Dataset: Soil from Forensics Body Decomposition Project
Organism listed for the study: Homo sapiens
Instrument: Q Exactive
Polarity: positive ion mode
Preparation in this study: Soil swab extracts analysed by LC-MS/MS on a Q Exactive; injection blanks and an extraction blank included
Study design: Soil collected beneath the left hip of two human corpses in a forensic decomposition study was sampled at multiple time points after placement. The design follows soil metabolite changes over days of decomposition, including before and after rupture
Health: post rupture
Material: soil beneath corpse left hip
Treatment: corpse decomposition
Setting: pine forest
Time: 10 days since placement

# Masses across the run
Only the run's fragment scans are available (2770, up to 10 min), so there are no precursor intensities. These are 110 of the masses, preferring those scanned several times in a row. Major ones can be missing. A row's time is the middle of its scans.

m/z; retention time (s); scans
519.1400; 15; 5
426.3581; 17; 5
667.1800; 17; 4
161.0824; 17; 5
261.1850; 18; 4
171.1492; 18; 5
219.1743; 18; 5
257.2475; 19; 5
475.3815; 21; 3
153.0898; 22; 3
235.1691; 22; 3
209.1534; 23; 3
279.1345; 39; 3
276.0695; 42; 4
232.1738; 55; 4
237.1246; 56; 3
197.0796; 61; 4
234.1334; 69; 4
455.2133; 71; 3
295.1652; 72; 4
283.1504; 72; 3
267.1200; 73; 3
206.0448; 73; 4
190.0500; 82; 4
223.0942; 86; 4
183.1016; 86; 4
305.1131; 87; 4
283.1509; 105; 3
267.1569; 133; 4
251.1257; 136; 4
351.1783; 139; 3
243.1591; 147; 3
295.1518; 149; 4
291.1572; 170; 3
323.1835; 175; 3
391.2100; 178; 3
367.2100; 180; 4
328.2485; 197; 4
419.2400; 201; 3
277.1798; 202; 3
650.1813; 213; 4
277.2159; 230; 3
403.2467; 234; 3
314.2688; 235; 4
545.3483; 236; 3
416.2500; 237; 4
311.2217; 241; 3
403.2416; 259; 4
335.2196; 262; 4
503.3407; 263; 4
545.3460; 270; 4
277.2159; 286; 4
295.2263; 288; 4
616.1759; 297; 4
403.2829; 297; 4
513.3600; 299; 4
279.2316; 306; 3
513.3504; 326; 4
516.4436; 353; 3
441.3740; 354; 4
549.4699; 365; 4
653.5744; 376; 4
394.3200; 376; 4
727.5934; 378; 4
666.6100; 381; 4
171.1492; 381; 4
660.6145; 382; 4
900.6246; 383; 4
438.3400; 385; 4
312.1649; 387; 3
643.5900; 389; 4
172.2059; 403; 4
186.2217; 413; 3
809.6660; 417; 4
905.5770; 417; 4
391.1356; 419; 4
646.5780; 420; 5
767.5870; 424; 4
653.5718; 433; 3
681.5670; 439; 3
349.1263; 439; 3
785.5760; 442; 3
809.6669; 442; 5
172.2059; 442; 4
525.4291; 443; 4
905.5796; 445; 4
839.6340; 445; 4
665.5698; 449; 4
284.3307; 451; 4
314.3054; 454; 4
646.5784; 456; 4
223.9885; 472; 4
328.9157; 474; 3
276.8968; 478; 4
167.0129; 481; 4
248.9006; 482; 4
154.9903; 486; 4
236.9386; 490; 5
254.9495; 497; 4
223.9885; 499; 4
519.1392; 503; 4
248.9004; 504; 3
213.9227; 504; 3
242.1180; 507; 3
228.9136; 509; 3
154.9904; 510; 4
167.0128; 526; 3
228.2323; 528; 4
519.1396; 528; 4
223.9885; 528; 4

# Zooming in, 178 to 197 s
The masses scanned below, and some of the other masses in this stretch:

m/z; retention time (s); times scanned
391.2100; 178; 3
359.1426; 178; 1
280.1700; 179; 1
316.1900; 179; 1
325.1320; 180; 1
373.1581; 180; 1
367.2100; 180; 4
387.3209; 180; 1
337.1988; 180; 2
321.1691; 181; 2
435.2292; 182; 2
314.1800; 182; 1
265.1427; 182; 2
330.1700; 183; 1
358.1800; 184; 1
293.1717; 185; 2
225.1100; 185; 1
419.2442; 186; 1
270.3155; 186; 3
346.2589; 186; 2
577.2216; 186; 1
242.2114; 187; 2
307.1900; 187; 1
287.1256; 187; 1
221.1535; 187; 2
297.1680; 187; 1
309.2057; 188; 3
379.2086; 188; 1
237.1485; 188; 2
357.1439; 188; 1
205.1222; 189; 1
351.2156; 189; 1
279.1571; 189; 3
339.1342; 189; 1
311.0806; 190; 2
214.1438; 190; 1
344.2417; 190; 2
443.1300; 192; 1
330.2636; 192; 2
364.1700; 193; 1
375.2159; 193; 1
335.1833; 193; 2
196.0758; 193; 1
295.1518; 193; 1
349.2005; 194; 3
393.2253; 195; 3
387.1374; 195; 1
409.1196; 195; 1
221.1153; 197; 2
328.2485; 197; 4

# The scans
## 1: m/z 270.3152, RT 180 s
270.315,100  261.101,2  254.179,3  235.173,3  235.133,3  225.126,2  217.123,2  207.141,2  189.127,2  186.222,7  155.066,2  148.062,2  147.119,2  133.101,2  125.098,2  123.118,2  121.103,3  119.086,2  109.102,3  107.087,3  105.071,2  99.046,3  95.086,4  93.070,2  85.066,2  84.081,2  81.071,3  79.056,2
Ion formula probably C18H40N+.

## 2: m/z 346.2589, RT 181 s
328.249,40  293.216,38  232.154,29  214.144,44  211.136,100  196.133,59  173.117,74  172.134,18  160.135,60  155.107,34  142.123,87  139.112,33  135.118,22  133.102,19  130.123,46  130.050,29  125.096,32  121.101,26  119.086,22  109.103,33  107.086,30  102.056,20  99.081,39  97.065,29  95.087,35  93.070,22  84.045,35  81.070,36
Mass differences fit H2O to 328.249. Candidate ion formulas, none certain: C18H36NO5+ 0.68. If right, neutral C18H35NO5, [M+H]+. If C18H36NO5+: fragment formulas: 328.249 C18H34NO4+, 232.154 C11H22NO4+, 214.144 C11H20NO3+, 173.117 C9H17O3+, 172.134 C9H18NO2+, 155.107 C9H15O2+, 142.123 C8H16NO+, 139.112 C9H15O+, 130.123 C7H16NO+, 130.050 C5H8NO3+, 125.096 C8H13O+, 119.086 C9H11+, 107.086 C8H11+, 99.081 C6H11O+, 97.065 C6H9O+, 93.070 C7H9+, 84.045 C4H6NO+, 81.070 C6H9+.

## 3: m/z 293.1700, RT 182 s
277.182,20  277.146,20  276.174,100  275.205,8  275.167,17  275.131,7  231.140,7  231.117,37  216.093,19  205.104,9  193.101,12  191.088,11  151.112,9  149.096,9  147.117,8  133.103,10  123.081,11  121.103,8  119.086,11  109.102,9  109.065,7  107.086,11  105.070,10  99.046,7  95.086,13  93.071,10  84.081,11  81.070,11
Fragments with one fitting formula: 119.086 C9H11+, 109.102 C8H13+, 107.086 C8H11+, 105.070 C8H9+, 95.086 C7H11+, 84.081 C5H10N+, 81.070 C6H9+.

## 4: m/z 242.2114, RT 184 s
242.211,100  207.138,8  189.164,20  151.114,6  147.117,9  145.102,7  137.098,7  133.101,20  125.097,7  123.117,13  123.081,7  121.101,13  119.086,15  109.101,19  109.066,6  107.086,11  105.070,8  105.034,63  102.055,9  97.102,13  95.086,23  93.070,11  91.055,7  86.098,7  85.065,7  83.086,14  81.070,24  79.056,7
Ion formula C14H28NO2+; adduct and structure open. Estimated probability 0.99.
Assigned peaks: 81.070 = C6H9+; 83.086 = C6H11+; 85.065 = C5H9O+; 91.055 = C7H7+; 93.070 = C7H9+; 95.086 = C7H11+; 97.102 = C7H13+; 105.070 = C8H9+; 107.086 = C8H11+; 109.101 = C8H13+; 119.086 = C9H11+; 123.081 = C8H11O+; 123.117 = C9H15+; 125.097 = C8H13O+; 189.164 = C14H21+ loss of 2 H2O + NH3; 242.211 = C14H28NO2+ (precursor)

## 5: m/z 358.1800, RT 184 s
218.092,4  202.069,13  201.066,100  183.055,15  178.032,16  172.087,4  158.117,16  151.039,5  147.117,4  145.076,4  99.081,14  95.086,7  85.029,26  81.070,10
Fragments with one fitting formula: 95.086 C7H11+, 85.029 C4H5O2+, 81.070 C6H9+.

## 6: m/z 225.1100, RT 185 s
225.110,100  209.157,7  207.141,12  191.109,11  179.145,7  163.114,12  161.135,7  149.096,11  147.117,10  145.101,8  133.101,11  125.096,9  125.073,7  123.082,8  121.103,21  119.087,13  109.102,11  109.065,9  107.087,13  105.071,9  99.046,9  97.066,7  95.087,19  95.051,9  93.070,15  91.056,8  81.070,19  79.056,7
Ion formula probably C10H18NaO4+. This ion alone may not settle the call.

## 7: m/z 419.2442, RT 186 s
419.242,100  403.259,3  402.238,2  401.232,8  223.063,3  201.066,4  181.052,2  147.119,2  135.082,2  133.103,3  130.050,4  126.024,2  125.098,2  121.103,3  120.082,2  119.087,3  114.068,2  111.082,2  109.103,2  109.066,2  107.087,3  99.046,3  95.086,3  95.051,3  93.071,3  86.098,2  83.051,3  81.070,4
Fragments with one fitting formula: 130.050 C5H8NO3+, 95.086 C7H11+, 81.070 C6H9+.

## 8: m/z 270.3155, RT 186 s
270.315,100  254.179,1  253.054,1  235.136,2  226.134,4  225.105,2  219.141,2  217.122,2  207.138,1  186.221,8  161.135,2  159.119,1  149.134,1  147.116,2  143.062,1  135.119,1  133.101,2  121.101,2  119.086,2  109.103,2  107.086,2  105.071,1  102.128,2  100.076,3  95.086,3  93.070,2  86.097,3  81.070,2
Ion formula probably C18H40N+.

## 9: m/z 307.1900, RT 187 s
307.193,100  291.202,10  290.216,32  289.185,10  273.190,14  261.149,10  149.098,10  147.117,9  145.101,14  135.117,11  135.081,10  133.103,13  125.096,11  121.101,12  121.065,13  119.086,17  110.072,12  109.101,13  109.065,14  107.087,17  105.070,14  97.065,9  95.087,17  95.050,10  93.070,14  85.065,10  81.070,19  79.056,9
Mass differences fit C2H6O to 261.149. Fragments with one fitting formula: 119.086 C9H11+, 109.101 C8H13+, 105.070 C8H9+, 93.070 C7H9+, 85.065 C5H9O+, 81.070 C6H9+.

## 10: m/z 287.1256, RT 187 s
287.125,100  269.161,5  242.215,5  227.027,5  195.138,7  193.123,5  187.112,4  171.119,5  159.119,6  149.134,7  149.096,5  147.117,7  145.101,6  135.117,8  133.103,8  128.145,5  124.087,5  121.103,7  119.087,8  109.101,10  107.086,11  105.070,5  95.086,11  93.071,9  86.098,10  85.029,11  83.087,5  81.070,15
Fragments with one fitting formula: 109.101 C8H13+, 107.086 C8H11+, 105.070 C8H9+, 95.086 C7H11+, 85.029 C4H5O2+, 81.070 C6H9+.

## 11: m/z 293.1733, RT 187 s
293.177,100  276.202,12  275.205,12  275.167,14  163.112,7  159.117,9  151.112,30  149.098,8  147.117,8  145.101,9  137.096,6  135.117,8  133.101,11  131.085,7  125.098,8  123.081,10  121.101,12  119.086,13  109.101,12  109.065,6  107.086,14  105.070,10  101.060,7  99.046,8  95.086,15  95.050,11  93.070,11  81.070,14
Likely formula C17H24O4 ([M+H]+, ion C17H25O4+). Estimated probability 0.73.
Assigned peaks: 81.070 = C6H9+; 93.070 = C7H9+; 95.050 = C6H7O+; 95.086 = C7H11+; 101.060 = C5H9O2+; 105.070 = C8H9+; 107.086 = C8H11+; 109.065 = C7H9O+; 109.101 = C8H13+; 119.086 = C9H11+; 123.081 = C8H11O+; 131.085 = C10H11+; 137.096 = C9H13O+; 151.112 = C10H15O+; 163.112 = C11H15O+; 293.177 = C17H25O4+ (precursor)

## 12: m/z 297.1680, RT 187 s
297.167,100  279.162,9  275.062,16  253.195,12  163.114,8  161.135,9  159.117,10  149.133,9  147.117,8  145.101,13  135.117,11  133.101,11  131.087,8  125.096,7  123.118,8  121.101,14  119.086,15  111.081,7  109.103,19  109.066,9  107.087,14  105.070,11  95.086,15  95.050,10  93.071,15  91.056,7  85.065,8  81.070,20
Ion formula probably C14H26NaO5+. This ion alone may not settle the call. Estimated probability 0.57.
Assigned peaks: 81.070 = C6H9+; 85.065 = C5H9O+; 95.050 = C6H7O+; 95.086 = C7H11+; 105.070 = C8H9+; 111.081 = C7H11O+; 119.086 = C9H11+; 125.096 = C8H13O+; 149.133 = C11H17+; 297.167 = C14H26NaO5+ (precursor)

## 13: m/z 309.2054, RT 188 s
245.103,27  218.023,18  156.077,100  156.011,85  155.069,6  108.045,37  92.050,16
Ion formula C18H29O4+; adduct and structure open. A better scan would help confirm this. Some main peaks are unassigned, so the spectrum may be mixed.

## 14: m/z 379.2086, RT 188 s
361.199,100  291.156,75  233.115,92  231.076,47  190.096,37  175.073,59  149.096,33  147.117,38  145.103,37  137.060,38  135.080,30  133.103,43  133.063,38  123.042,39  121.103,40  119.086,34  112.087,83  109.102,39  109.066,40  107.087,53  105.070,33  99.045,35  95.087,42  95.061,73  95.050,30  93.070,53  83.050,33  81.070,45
Mass differences fit H2O to 361.199. Fragments with one fitting formula: 119.086 C9H11+, 109.102 C8H13+, 105.070 C8H9+, 95.061 C5H7N2+, 95.050 C6H7O+, 93.070 C7H9+, 83.050 C5H7O+, 81.070 C6H9+.

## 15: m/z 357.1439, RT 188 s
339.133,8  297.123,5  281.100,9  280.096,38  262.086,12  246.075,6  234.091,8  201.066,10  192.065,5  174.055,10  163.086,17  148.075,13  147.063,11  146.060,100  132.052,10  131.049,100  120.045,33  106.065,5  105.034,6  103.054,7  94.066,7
Likely formula C19H20N2O5 ([M+H]+, ion C19H21N2O5+). Estimated probability 0.80.
Assigned peaks: 94.066 = C6H8N+; 103.054 = C8H7+; 105.034 = C7H5O+; 106.065 = C7H8N+; 120.045 = C7H6NO+; 131.049 = C9H7O+; 146.060 = C9H8NO+; 148.075 = C9H10NO+; 163.086 = C9H11N2O+; 174.055 = C10H8NO2+; 192.065 = C10H10NO3+; 201.066 = C11H9N2O2+; 234.091 = C16H12NO+; 246.075 = C13H12NO4+; 262.086 = C17H12NO2+; 280.096 = C17H14NO3+ loss of C2H7NO2; 297.123 = C17H17N2O3+ loss of C2H4O2; 339.133 = C19H19N2O4+ loss of H2O

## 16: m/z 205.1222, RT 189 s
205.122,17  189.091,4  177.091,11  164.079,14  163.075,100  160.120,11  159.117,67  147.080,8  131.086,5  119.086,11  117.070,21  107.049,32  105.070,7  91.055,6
Ion formula C13H17O2+; adduct and structure open. Estimated probability 1.00. Class: Phenylpropanoic acids.
Assigned peaks: 91.055 = C7H7+; 105.070 = C8H9+; 107.049 = C7H7O+ loss of C6H10O; 117.070 = C9H9+ loss of C4H8O2; 119.086 = C9H11+ loss of C4H6O2; 131.086 = C10H11+ loss of C3H6O2; 147.080 = C10H11O+ loss of C3H6O; 163.075 = C10H11O2+ loss of C3H6; 177.091 = C11H13O2+ loss of C2H4; 189.091 = C12H13O2+ loss of CH4; 205.122 = C13H17O2+ (precursor)

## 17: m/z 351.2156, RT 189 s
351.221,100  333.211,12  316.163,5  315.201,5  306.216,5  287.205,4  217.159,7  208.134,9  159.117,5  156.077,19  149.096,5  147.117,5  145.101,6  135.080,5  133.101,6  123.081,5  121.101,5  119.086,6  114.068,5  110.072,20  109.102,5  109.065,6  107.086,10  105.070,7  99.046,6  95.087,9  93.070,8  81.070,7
Fragments with one fitting formula: 156.077 C6H10N3O2+, 119.086 C9H11+, 109.102 C8H13+, 107.086 C8H11+, 105.070 C8H9+, 93.070 C7H9+, 81.070 C6H9+.

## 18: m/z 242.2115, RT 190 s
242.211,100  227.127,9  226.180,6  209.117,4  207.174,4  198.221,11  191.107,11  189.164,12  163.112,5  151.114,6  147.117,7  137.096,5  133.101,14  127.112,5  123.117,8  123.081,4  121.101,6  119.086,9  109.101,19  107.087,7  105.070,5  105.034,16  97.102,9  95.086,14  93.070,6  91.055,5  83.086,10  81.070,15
Ion formula C14H28NO2+; adduct and structure open. Estimated probability 1.00.
Assigned peaks: 81.070 = C6H9+; 83.086 = C6H11+; 91.055 = C7H7+; 93.070 = C7H9+; 95.086 = C7H11+; 97.102 = C7H13+; 105.070 = C8H9+; 109.101 = C8H13+; 119.086 = C9H11+; 123.081 = C8H11O+; 123.117 = C9H15+; 127.112 = C8H15O+; 189.164 = C14H21+ loss of 2 H2O + NH3; 198.221 = C13H28N+ loss of CO2; 207.174 = C14H23O+ loss of H2O + NH3; 226.180 = C13H24NO2+ loss of CH4; 242.211 = C14H28NO2+ (precursor)

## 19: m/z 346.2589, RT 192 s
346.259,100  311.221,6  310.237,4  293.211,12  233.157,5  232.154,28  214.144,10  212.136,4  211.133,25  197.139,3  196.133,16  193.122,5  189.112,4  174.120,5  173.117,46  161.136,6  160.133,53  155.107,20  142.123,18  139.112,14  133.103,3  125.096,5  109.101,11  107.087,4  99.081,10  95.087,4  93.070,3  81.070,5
Likely formula C18H35NO5 ([M+H]+, ion C18H36NO5+). Estimated probability 0.87.
Assigned peaks: 81.070 = C6H9+; 93.070 = C7H9+; 99.081 = C6H11O+; 109.101 = C8H13+; 125.096 = C8H13O+; 139.112 = C9H15O+; 142.123 = C8H16NO+; 155.107 = C9H15O2+; 160.133 = C8H18NO2+; 173.117 = C9H17O3+; 189.112 = C9H17O4+; 214.144 = C11H20NO3+; 232.154 = C11H22NO4+; 293.211 = C18H29O3+ loss of 2 H2O + NH3; 310.237 = C18H32NO3+ loss of 2 H2O; 311.221 = C18H31O4+ loss of H2O + NH3; 346.259 = C18H36NO5+ (precursor)

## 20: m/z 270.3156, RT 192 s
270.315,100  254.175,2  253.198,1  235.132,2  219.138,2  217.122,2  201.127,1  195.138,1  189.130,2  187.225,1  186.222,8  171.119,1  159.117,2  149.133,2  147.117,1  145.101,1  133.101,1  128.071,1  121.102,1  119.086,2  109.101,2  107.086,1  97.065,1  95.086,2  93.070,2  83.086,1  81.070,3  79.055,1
Ion formula probably C18H40N+.

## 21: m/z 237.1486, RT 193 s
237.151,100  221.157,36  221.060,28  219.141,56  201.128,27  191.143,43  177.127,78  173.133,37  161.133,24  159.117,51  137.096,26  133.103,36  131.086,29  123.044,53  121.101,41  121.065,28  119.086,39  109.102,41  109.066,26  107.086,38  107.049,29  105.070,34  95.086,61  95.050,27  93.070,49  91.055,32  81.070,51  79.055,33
Mass differences fit 2 H2O to 201.128, CH2O2 to 191.143, C2H4O2 to 177.127, CH2O2 + H2O to 173.133. Fragments with one fitting formula: 173.133 C13H17+, 161.133 C12H17+, 131.086 C10H11+, 119.086 C9H11+, 109.102 C8H13+, 107.086 C8H11+, 105.070 C8H9+, 95.086 C7H11+, 93.070 C7H9+, 91.055 C7H7+, 81.070 C6H9+, 79.055 C6H7+. Often a marker: 91.055 (benzyl or tropylium); isomers are possible.

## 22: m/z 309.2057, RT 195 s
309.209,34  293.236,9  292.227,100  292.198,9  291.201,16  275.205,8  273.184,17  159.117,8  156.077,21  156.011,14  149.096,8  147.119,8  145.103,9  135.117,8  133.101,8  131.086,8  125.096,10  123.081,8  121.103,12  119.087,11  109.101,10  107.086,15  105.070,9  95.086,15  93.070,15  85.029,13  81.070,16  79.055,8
Ion formula probably C18H29O4+.

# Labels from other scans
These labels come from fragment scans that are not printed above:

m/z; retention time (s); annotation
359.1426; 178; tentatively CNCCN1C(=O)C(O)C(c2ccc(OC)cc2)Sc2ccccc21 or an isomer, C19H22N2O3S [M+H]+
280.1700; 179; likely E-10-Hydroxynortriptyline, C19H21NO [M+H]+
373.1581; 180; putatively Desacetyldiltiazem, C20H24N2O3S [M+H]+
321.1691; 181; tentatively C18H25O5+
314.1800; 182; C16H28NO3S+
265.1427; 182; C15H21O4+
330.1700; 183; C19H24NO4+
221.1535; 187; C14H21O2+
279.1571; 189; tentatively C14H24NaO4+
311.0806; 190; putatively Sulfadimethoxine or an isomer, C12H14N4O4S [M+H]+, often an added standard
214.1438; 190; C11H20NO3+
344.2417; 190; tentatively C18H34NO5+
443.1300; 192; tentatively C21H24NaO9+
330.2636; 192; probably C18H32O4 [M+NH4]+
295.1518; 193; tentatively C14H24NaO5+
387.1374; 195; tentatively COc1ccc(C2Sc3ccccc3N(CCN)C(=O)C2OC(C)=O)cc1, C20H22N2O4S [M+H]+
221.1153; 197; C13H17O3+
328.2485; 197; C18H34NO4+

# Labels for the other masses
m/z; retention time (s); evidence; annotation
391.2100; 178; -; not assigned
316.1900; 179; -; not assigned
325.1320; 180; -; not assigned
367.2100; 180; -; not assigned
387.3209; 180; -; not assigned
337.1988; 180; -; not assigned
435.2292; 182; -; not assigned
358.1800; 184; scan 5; not assigned
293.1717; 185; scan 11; probably C17H24O4 [M+H]+
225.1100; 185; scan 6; tentatively C10H18NaO4+
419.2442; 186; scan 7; not assigned
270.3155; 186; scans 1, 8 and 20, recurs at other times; tentatively C18H40N+ (perhaps background, or a peak's tail)
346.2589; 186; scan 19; probably C18H35NO5 [M+H]+
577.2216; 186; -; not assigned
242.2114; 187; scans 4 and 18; C14H28NO2+
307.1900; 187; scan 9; not assigned
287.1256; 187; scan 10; not assigned
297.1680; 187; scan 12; tentatively C14H26NaO5+
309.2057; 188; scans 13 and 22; probably C18H29O4+ (the spectrum may be mixed)
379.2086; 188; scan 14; not assigned
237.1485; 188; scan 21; not assigned
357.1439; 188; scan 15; probably C19H20N2O5 [M+H]+
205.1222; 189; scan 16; C13H17O2+
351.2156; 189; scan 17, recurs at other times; not assigned (perhaps background, or a peak's tail)
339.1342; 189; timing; probably [M+H-H2O]+ of the molecule that gives 357.1439 (C19H20N2O5)
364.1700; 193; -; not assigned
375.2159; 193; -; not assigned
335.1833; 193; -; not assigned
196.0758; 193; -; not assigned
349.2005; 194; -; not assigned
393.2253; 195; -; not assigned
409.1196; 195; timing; probably [M+Na]+ of the molecule that gives 387.1374 (tentatively COc1ccc(C2Sc3ccccc3N(CCN)C(=O)C2OC(C)=O)cc1)

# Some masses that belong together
- At 188 s, 2 masses probably come from one molecule, C19H20N2O5: 357.1439 [M+H]+ and 339.1342 [M+H-H2O]+.
- At 195 s, 2 masses probably come from one molecule, tentatively COc1ccc(C2Sc3ccccc3N(CCN)C(=O)C2OC(C)=O)cc1 (C20H22N2O4S): 387.1374 [M+H]+ and 409.1196 [M+Na]+.